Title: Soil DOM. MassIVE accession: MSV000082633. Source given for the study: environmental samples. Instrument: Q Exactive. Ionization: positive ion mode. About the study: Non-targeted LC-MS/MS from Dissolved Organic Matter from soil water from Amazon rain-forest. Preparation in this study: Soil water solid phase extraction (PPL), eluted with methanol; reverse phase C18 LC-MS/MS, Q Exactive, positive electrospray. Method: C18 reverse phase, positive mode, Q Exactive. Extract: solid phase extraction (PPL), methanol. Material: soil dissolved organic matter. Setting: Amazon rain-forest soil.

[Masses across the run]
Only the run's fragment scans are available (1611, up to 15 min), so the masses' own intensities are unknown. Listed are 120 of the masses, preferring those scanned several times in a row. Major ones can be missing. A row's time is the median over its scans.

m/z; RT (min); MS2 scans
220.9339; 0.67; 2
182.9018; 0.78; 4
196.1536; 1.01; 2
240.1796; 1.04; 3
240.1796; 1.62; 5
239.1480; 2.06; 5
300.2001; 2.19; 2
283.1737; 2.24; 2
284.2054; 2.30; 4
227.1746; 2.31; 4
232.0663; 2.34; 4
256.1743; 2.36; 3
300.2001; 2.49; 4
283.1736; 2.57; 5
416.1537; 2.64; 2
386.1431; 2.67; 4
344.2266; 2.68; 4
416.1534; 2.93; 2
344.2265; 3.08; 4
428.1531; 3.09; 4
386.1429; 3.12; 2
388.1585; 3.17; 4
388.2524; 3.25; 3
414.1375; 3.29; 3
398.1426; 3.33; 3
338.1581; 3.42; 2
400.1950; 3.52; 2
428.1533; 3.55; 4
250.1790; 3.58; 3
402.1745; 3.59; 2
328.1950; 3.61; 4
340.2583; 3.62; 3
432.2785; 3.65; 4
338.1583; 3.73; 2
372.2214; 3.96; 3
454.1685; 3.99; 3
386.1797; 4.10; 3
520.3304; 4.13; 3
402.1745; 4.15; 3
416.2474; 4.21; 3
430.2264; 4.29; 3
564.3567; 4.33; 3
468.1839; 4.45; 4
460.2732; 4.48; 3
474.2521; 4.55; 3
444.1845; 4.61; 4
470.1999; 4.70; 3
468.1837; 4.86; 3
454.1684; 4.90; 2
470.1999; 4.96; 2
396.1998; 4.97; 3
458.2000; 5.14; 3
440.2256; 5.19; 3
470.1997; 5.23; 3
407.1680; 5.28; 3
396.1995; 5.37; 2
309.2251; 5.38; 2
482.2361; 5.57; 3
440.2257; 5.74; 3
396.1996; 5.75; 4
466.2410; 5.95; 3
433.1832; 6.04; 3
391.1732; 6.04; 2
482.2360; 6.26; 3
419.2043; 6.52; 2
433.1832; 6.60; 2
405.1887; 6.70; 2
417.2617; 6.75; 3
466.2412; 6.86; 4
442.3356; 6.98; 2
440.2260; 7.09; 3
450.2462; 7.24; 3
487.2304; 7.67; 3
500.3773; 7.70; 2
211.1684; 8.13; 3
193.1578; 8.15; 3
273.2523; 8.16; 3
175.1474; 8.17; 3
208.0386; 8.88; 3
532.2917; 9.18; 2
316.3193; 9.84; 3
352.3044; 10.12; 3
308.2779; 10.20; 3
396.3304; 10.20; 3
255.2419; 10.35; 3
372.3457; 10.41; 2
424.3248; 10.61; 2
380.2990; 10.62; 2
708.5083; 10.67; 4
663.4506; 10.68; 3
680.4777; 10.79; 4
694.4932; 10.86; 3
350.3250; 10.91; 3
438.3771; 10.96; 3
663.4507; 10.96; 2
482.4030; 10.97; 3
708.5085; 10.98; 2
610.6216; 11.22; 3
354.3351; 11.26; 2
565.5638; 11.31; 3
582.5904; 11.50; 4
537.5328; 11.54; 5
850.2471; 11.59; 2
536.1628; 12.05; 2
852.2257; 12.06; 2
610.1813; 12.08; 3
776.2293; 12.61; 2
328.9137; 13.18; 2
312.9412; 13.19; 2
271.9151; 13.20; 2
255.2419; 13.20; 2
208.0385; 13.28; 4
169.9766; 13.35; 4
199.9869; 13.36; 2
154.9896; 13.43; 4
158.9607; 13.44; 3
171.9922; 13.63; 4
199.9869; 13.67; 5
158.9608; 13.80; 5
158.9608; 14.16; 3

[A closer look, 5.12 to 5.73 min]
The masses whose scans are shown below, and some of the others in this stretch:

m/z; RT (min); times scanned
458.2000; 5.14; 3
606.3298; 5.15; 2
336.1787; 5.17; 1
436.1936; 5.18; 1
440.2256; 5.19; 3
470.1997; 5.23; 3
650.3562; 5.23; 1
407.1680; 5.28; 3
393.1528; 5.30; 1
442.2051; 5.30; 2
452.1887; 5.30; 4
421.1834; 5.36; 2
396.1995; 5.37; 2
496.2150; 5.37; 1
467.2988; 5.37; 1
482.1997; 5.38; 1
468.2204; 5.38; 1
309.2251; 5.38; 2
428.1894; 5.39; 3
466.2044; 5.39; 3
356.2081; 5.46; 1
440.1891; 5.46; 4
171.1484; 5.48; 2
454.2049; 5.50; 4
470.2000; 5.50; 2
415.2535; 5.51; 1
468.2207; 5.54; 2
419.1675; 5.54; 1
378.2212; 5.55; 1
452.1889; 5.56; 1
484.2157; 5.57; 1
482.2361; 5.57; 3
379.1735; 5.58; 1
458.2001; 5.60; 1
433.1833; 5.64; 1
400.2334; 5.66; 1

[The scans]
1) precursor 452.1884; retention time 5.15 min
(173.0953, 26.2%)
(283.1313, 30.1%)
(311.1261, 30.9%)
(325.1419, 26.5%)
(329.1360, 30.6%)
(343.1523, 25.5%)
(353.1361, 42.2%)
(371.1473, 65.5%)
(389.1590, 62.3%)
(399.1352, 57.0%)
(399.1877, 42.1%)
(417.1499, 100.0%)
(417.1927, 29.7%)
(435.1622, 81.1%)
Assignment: The ion is C22H30NO9+.
Peaks:
- 173.0953: C12H13O+
- 283.1313: C18H19O3+
- 311.1261: C19H19O4+
- 325.1419: C20H21O4+
- 329.1360: C19H21O5+
- 343.1523: C20H23O5+
- 353.1361: C21H21O5+
- 371.1473: C21H23O6+
- 389.1590: C21H25O7+
- 399.1877: C19H29NO8+•
- 435.1622: C22H27O9+

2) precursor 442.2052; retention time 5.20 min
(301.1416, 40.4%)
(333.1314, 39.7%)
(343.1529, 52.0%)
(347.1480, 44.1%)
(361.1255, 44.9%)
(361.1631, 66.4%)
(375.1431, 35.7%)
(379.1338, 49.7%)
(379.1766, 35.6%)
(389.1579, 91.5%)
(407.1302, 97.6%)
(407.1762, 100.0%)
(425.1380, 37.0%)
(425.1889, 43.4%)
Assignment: Reads as metal adduct ion.

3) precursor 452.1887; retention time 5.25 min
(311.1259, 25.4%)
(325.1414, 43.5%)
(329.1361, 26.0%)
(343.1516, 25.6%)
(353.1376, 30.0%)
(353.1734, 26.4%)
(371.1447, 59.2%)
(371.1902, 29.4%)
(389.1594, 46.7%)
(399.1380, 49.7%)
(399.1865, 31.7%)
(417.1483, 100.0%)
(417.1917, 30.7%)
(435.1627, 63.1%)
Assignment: The ion is C22H30NO9+.
Peaks:
- 311.1259: C19H19O4+
- 325.1414: C20H21O4+
- 329.1361: C19H21O5+
- 343.1516: C20H23O5+
- 353.1376: C21H21O5+
- 399.1865: C19H29NO8+•
- 435.1627: C22H27O9+

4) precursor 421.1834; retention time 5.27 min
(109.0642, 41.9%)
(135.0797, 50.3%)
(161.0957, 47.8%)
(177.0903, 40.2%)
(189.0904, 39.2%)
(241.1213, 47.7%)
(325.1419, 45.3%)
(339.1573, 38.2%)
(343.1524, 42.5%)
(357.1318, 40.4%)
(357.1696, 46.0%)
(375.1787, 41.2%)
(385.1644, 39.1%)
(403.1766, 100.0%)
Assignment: Losses from the precursor: CH2O2 to 375.1787, C6H12O6 to 241.1213. By mass alone: 135.0797 C9H11O+, 109.0642 C7H9O+. No confident formula. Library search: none.

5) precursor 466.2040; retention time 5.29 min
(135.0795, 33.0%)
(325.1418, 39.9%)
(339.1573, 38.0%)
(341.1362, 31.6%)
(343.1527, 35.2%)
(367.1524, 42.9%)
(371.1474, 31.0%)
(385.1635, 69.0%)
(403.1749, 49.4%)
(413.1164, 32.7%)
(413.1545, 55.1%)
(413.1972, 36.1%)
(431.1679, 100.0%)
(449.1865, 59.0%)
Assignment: Ion C23H32NO9+, likely [M+NH4]+ of C23H28O9; structure open. This scan alone may not settle the call.
Peaks:
- 135.0795: C9H11O+
- 325.1418: C20H21O4+
- 339.1573: C21H23O4+
- 341.1362: C20H21O5+
- 343.1527: C20H23O5+
- 367.1524: C22H23O5+
- 371.1474: C21H23O6+
- 385.1635: C22H25O6+
- 403.1749: C22H27O7+
- 431.1679: C23H27O8+

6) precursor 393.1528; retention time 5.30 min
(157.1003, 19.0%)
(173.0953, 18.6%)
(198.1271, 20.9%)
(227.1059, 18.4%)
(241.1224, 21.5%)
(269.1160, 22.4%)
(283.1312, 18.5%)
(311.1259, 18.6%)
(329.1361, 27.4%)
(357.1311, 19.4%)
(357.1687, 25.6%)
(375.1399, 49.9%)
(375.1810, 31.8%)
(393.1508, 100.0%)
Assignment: Ion C20H25O8+, likely [M+H]+ of C20H24O8; structure open.
Peaks:
- 157.1003: C12H13+
- 173.0953: C12H13O+
- 227.1059: C15H15O2+
- 269.1160: C17H17O3+
- 283.1312: C18H19O3+
- 311.1259: C19H19O4+
- 329.1361: C19H21O5+
- 357.1311: C20H21O6+
- 393.1508: C20H25O8+ (precursor)

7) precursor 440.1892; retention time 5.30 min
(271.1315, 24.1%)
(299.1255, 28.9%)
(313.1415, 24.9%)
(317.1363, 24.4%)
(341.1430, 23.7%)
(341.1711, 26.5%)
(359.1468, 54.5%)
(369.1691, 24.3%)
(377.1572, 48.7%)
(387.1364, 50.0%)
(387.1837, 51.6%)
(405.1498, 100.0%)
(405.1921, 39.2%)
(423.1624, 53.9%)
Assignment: Ion C21H30NO9+, likely [M+NH4]+ of C21H26O9; structure open.
Peaks:
- 271.1315: C17H19O3+
- 299.1255: C18H19O4+
- 313.1415: C19H21O4+
- 317.1363: C18H21O5+
- 359.1468: C20H23O6+
- 377.1572: C20H25O7+
- 423.1624: C21H27O9+

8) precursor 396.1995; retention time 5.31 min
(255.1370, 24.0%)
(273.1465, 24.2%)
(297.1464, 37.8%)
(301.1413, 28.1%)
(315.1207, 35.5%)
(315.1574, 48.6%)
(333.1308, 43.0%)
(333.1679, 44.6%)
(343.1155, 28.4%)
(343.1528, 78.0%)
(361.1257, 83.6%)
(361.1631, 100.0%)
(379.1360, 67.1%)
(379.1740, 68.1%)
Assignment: Ion C20H30NO7+, likely [M+NH4]+ of C20H26O7; structure open.
Peaks:
- 255.1370: C17H19O2+
- 273.1465: C17H21O3+
- 297.1464: C19H21O3+
- 301.1413: C18H21O4+
- 315.1207: C18H19O5+
- 315.1574: C19H23O4+
- 333.1308: C18H21O6+
- 333.1679: C19H25O5+
- 343.1528: C20H23O5+
- 361.1631: C20H25O6+
- 379.1740: C20H27O7+

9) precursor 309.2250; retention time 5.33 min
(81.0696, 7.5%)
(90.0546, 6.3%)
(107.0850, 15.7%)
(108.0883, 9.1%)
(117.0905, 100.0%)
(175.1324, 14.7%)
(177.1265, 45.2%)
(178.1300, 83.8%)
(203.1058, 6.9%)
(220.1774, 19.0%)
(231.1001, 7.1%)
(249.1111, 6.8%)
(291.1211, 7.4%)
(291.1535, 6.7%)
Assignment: Ion C15H33O6+, likely [M+H]+ of C15H32O6; structure open. Class: Organooxygen compounds. This scan alone may not settle the call.
Peaks:
- 81.0696: C6H9+
- 107.0850: C8H11+
- 117.0905: C6H13O2+
- 175.1324: C9H19O3+
- 177.1265: C12H17O+
Chance of each structure for C15H32O6 [M+H]+:
- 0.14 PPG (5), CC(O)COC(C)COC(C)COC(C)COC(C)CO
- 0.12 OCCCOCCCOCCCOCCCOCCCO
- 0.04 CC(O)COCC(C)OC(C)COCC(C)OC(C)CO
- 0.70 none of these

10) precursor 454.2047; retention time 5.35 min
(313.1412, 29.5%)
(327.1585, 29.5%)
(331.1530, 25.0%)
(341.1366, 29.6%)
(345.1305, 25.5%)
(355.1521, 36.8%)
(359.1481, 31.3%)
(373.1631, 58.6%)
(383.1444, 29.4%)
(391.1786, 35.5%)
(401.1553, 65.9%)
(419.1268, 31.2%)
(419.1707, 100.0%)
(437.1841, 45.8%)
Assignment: Ion C22H32NO9+, likely [M+NH4]+ of C22H28O9; structure open. Class: Prenol lipids.
Peaks:
- 313.1412: C19H21O4+
- 327.1585: C20H23O4+
- 331.1530: C19H23O5+
- 341.1366: C20H21O5+
- 355.1521: C21H23O5+
- 359.1481: C20H23O6+
- 373.1631: C21H25O6+

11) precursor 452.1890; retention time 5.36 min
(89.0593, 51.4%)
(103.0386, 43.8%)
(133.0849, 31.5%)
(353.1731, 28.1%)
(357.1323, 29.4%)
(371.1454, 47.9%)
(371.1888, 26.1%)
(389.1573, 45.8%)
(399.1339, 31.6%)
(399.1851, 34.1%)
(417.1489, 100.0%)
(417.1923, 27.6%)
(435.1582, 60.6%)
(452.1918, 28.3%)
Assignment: Ion C22H30NO9+, likely [M+NH4]+ of C22H26O9; structure open.
Peaks:
- 89.0593: C4H9O2+
- 103.0386: C4H7O3+
- 133.0849: C6H13O3+
- 357.1323: C20H21O6+
- 389.1573: C21H25O7+
- 452.1918: C22H30NO9+ (precursor)

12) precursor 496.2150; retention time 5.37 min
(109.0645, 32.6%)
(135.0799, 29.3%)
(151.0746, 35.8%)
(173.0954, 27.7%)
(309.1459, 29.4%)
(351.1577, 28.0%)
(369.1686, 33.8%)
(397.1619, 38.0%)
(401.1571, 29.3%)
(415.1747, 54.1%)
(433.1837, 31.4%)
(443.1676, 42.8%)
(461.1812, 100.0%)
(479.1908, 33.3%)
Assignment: Ion C24H34NO10+, likely [M+NH4]+ of C24H30O10; structure open. This scan alone may not settle the call.
Peaks:
- 109.0645: C7H9O+
- 135.0799: C9H11O+
- 151.0746: C9H11O2+
- 173.0954: C12H13O+
- 351.1577: C22H23O4+
- 369.1686: C22H25O5+
- 397.1619: C23H25O6+
- 401.1571: C22H25O7+
- 415.1747: C23H27O7+
- 433.1837: C23H29O8+
- 443.1676: C24H27O8+
- 479.1908: C24H31O10+

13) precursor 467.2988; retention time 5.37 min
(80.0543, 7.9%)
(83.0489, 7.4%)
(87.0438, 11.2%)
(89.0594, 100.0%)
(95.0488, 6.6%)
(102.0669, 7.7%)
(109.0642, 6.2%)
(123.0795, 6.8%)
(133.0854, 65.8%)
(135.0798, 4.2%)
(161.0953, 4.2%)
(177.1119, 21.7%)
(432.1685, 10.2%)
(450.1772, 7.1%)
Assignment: Tentative formulas, best first: C26H43O7+, score 0.58. If C26H43O7+: assigned ions: 161.0953 C11H13O+, 135.0798 C9H11O+, 123.0795 C8H11O+, 109.0642 C7H9O+, 95.0488 C6H7O+, 87.0438 C4H7O2+, 83.0489 C5H7O+. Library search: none.

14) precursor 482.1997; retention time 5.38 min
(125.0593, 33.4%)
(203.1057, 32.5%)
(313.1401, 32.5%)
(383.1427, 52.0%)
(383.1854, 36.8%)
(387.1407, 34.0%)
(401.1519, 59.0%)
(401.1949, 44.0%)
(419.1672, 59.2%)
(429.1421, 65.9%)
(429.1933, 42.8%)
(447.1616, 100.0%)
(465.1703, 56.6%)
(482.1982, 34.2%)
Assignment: Ion C23H32NO10+, likely [M+NH4]+ of C23H28O10; structure open. This scan alone may not settle the call.
Peaks:
- 125.0593: C7H9O2+
- 203.1057: C13H15O2+
- 419.1672: C22H27O8+
- 447.1616: C23H27O9+
- 482.1982: C23H32NO10+ (precursor)

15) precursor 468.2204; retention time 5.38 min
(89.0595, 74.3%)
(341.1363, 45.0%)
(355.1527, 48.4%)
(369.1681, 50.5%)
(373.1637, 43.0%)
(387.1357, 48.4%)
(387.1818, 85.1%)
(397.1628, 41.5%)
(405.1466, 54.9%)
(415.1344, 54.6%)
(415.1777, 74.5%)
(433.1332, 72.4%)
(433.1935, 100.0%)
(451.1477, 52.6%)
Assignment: Best ion formula, uncertain: C23H34NO9+.
Peaks:
- 89.0595: C4H9O2+
- 341.1363: C20H21O5+
- 355.1527: C21H23O5+
- 369.1681: C22H25O5+
- 373.1637: C21H25O6+
- 397.1628: C23H25O6+

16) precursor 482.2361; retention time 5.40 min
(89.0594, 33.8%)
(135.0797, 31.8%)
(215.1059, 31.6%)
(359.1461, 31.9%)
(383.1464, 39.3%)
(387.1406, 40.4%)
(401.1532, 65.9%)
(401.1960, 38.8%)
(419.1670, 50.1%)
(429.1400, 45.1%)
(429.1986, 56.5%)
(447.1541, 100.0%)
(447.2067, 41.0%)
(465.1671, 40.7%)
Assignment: By mass alone: 135.0797 C9H11O+, 89.0594 C4H9O2+. Often a marker: 89.0594 (polyethylene glycol unit); isomers are possible. No confident formula. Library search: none.

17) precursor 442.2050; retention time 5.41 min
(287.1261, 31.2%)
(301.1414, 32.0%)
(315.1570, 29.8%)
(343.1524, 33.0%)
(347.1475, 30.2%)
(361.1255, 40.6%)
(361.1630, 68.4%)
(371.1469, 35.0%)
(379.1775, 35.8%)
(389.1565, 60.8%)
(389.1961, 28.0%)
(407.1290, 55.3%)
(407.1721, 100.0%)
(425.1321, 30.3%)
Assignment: Ion C21H32NO9+, likely [M+NH4]+ of C21H28O9; structure open.
Peaks:
- 301.1414: C18H21O4+
- 315.1570: C19H23O4+
- 343.1524: C20H23O5+
- 347.1475: C19H23O6+
- 361.1255: C19H21O7+
- 361.1630: C20H25O6+
- 371.1469: C21H23O6+
- 389.1565: C21H25O7+

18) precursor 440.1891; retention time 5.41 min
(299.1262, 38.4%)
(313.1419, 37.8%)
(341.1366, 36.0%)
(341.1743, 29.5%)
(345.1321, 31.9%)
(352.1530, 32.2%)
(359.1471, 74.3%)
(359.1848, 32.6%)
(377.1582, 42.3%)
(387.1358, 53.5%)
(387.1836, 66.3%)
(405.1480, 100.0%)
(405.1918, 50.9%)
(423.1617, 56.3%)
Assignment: Ion C21H30NO9+, likely [M+NH4]+ of C21H26O9; structure open.
Peaks:
- 299.1262: C18H19O4+
- 313.1419: C19H21O4+
- 341.1366: C20H21O5+
- 345.1321: C19H21O6+
- 359.1471: C20H23O6+
- 377.1582: C20H25O7+
- 423.1617: C21H27O9+

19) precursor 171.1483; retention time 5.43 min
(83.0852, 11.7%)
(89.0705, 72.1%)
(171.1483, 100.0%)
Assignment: Ion C9H19N2O+, likely [M+H]+ of C9H18N2O; structure open.
Peaks:
- 83.0852: C6H11+
- 89.0705: C3H9N2O+
- 171.1483: C9H19N2O+ (precursor)
Chance of each structure for C9H18N2O [M+H]+:
- 0.08 2-amino-N-cyclohexylpropanamide, CC(N)C(=O)NC1CCCCC1
- 0.04 2-(methylamino)-N-(1-methylcyclopentyl)acetamide, CNCC(=O)NC1(C)CCCC1
- 0.04 1-Cyclohexyl-3-ethylurea, CCNC(=O)NC1CCCCC1
- 0.84 none of these

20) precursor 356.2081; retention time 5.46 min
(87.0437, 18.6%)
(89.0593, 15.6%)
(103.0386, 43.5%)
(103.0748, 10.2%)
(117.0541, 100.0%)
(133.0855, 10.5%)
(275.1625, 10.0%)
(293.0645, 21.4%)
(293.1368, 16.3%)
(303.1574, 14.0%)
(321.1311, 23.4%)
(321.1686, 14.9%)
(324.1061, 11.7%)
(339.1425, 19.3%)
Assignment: By mass alone: 133.0855 C6H13O3+, 117.0541 C5H9O3+, 103.0748 C5H11O2+, 103.0386 C4H7O3+, 89.0593 C4H9O2+, 87.0437 C4H7O2+. Often a marker: 89.0593 (polyethylene glycol unit); isomers are possible. No confident formula. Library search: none.

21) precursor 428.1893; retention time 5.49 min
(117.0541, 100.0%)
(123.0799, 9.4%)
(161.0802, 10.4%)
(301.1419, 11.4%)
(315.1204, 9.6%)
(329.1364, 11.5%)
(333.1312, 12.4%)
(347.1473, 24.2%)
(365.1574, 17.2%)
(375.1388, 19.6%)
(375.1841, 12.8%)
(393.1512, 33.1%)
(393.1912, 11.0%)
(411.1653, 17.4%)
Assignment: Ion C20H30NO9+, likely [M+NH4]+ of C20H26O9; structure open. This scan alone may not settle the call.
Peaks:
- 117.0541: C5H9O3+
- 123.0799: C8H11O+
- 161.0802: C7H13O4+
- 301.1419: C18H21O4+
- 315.1204: C18H19O5+
- 329.1364: C19H21O5+
- 333.1312: C18H21O6+
- 347.1473: C19H23O6+
- 365.1574: C19H25O7+

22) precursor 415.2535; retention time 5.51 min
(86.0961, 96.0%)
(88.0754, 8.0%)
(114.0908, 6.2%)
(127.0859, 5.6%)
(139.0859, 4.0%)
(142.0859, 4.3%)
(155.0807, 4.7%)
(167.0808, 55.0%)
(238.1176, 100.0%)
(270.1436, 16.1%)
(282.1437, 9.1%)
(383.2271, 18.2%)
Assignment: Best ion formula, uncertain: C19H35N4O6+.
Peaks:
- 86.0961: C5H12N+
- 88.0754: C4H10NO+
- 114.0908: C6H12NO+
- 127.0859: C6H11N2O+
- 139.0859: C7H11N2O+
- 142.0859: C7H12NO2+
- 155.0807: C7H11N2O2+
- 167.0808: C8H11N2O2+
- 238.1176: C11H16N3O3+
- 270.1436: C12H20N3O4+
- 282.1437: C13H20N3O4+
- 383.2271: C18H31N4O5+

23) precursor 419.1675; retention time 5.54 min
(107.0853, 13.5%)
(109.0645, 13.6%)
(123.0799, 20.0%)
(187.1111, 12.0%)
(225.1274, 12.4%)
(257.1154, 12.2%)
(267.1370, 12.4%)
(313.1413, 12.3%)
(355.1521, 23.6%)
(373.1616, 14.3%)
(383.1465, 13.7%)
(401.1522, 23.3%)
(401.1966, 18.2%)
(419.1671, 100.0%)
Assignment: The ion is C22H27O8+.
Peaks:
- 107.0853: C8H11+
- 109.0645: C7H9O+
- 123.0799: C8H11O+
- 187.1111: C13H15O+
- 225.1274: C16H17O+
- 257.1154: C16H17O3+
- 267.1370: C18H19O2+
- 313.1413: C19H21O4+
- 355.1521: C21H23O5+
- 373.1616: C21H25O6+
- 383.1465: C22H23O6+
- 419.1671: C22H27O8+ (precursor)

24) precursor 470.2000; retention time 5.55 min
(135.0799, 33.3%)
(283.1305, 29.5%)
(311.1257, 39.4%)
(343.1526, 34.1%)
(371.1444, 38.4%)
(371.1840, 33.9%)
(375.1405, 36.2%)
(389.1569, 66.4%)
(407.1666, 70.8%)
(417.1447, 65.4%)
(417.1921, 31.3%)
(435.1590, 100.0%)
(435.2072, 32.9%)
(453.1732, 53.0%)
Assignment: Ion C22H32NO10+, likely [M+NH4]+ of C22H28O10; structure open.
Peaks:
- 135.0799: C9H11O+
- 311.1257: C19H19O4+
- 343.1526: C20H23O5+
- 389.1569: C21H25O7+
- 453.1732: C22H29O10+

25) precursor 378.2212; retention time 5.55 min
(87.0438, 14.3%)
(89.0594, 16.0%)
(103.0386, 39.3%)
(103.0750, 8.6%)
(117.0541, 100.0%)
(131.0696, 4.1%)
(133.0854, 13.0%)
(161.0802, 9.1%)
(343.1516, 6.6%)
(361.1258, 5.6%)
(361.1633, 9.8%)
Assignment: By mass alone: 161.0802 C7H13O4+, 133.0854 C6H13O3+, 117.0541 C5H9O3+, 103.0750 C5H11O2+, 103.0386 C4H7O3+, 89.0594 C4H9O2+, 87.0438 C4H7O2+. Often a marker: 89.0594 (polyethylene glycol unit); isomers are possible. Tentative formulas, best first: C16H32N3O7+, score 0.18. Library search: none.

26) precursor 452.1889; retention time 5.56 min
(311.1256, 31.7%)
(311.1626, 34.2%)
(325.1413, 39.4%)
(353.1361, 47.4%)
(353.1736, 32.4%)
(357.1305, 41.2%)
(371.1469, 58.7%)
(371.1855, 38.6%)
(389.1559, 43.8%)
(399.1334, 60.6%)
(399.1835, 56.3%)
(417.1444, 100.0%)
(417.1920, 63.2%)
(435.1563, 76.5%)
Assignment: Ion C22H30NO9+, likely [M+NH4]+ of C22H26O9; structure open.
Peaks:
- 311.1256: C19H19O4+
- 311.1626: C20H23O3+
- 325.1413: C20H21O4+
- 353.1361: C21H21O5+
- 357.1305: C20H21O6+
- 371.1469: C21H23O6+

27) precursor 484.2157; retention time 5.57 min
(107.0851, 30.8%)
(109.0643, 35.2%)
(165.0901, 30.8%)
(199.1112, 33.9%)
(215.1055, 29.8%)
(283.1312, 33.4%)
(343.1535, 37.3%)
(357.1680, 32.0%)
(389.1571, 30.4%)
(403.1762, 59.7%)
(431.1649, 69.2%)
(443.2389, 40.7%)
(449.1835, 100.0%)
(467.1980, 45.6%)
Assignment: Best ion formula, uncertain: C23H34NO10+.
Peaks:
- 107.0851: C8H11+
- 109.0643: C7H9O+
- 165.0901: C10H13O2+
- 199.1112: C14H15O+
- 215.1055: C14H15O2+
- 343.1535: C20H23O5+
- 357.1680: C21H25O5+
- 389.1571: C21H25O7+

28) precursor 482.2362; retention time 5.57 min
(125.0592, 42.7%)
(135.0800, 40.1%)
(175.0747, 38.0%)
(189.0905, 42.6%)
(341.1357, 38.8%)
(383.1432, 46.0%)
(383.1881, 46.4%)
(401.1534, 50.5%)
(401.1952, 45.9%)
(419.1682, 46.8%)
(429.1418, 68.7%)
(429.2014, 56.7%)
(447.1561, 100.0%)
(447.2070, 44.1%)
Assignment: Ion C24H36NO9+, likely [M+NH4]+ of C24H32O9; structure open. This scan alone may not settle the call.
Peaks:
- 125.0592: C7H9O2+
- 135.0800: C9H11O+
- 175.0747: C11H11O2+
- 189.0905: C12H13O2+
- 401.1952: C23H29O6+
- 419.1682: C22H27O8+

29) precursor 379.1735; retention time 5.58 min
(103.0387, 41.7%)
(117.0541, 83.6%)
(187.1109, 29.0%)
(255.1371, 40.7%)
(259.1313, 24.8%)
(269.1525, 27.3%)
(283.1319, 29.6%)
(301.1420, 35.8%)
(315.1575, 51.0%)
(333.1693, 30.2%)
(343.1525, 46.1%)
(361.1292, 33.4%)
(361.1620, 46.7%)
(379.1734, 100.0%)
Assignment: The ion is C20H27O7+.
Peaks:
- 103.0387: C4H7O3+
- 117.0541: C5H9O3+
- 187.1109: C13H15O+
- 255.1371: C17H19O2+
- 259.1313: C16H19O3+
- 269.1525: C18H21O2+
- 283.1319: C18H19O3+
- 301.1420: C18H21O4+
- 315.1575: C19H23O4+
- 333.1693: C19H25O5+
- 343.1525: C20H23O5+
- 361.1620: C20H25O6+
- 379.1734: C20H27O7+ (precursor)

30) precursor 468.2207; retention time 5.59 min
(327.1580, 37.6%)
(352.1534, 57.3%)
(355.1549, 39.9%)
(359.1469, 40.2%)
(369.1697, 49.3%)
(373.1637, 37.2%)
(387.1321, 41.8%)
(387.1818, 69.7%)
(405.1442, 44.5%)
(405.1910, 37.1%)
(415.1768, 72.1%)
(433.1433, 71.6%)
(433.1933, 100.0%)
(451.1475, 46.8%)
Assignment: The ion is C23H34NO9+.

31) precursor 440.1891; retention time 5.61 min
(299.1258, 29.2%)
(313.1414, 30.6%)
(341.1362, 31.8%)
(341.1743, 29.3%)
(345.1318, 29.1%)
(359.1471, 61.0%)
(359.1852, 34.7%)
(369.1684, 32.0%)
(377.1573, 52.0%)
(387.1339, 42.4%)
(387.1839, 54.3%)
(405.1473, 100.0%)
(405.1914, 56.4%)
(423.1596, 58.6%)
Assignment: Ion C21H30NO9+, likely [M+NH4]+ of C21H26O9; structure open.
Peaks:
- 299.1258: C18H19O4+
- 313.1414: C19H21O4+
- 341.1362: C20H21O5+
- 345.1318: C19H21O6+
- 359.1471: C20H23O6+
- 377.1573: C20H25O7+

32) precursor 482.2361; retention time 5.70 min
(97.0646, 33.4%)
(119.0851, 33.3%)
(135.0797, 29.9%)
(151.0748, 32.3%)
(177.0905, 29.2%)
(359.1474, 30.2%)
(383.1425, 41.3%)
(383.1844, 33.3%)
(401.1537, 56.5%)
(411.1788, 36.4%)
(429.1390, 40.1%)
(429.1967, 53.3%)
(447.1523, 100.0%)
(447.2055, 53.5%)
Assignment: The ion is C24H36NO9+. This scan alone may not settle the call.
Peaks:
- 97.0646: C6H9O+
- 119.0851: C9H11+
- 135.0797: C9H11O+
- 151.0748: C9H11O2+
- 177.0905: C11H13O2+
- 383.1844: C23H27O5+
- 411.1788: C24H27O6+
- 429.1967: C20H31NO9+•

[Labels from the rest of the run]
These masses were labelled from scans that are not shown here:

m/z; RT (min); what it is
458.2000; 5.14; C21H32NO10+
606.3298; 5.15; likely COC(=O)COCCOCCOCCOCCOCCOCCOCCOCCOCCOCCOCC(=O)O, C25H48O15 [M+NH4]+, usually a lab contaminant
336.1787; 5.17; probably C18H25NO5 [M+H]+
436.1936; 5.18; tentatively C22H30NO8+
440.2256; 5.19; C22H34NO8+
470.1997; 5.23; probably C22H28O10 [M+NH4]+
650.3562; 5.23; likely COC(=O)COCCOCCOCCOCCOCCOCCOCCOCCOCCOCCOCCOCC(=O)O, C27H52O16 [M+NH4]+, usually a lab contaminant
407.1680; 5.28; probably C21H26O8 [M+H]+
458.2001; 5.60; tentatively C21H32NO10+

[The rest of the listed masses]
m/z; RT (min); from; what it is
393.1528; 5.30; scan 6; probably C20H24O8 [M+H]+
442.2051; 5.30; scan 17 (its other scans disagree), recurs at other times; probably C21H28O9 [M+NH4]+ (perhaps background, or a peak's tail)
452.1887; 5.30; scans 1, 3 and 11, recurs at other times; probably C22H26O9 [M+NH4]+ (perhaps background, or a peak's tail)
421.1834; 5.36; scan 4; unlabelled
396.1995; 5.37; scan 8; probably C20H26O7 [M+NH4]+
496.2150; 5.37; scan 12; probably C24H30O10 [M+NH4]+
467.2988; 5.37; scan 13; unlabelled
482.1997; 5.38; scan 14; probably C23H28O10 [M+NH4]+
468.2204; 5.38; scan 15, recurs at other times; tentatively C23H34NO9+ (perhaps background, or a peak's tail)
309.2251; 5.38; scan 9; probably C15H32O6 [M+H]+
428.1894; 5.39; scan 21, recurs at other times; probably C20H26O9 [M+NH4]+ (perhaps background, or a peak's tail)
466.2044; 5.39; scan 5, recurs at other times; probably C23H28O9 [M+NH4]+ (perhaps background, or a peak's tail)
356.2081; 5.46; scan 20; unlabelled
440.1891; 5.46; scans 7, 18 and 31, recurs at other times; probably C21H26O9 [M+NH4]+ (perhaps background, or a peak's tail)
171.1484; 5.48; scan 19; probably C9H18N2O [M+H]+
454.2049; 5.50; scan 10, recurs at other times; probably C22H28O9 [M+NH4]+ (perhaps background, or a peak's tail)
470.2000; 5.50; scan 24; probably C22H28O10 [M+NH4]+
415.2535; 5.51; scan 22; tentatively C19H35N4O6+
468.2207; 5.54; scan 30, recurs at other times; probably C23H34NO9+ (perhaps background, or a peak's tail)
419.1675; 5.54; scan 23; C22H27O8+
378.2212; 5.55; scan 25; unlabelled
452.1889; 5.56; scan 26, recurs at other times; probably C22H26O9 [M+NH4]+ (perhaps background, or a peak's tail)
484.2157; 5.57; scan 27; tentatively C23H34NO10+
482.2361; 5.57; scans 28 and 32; probably C24H32O9 [M+NH4]+
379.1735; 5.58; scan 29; C20H27O7+
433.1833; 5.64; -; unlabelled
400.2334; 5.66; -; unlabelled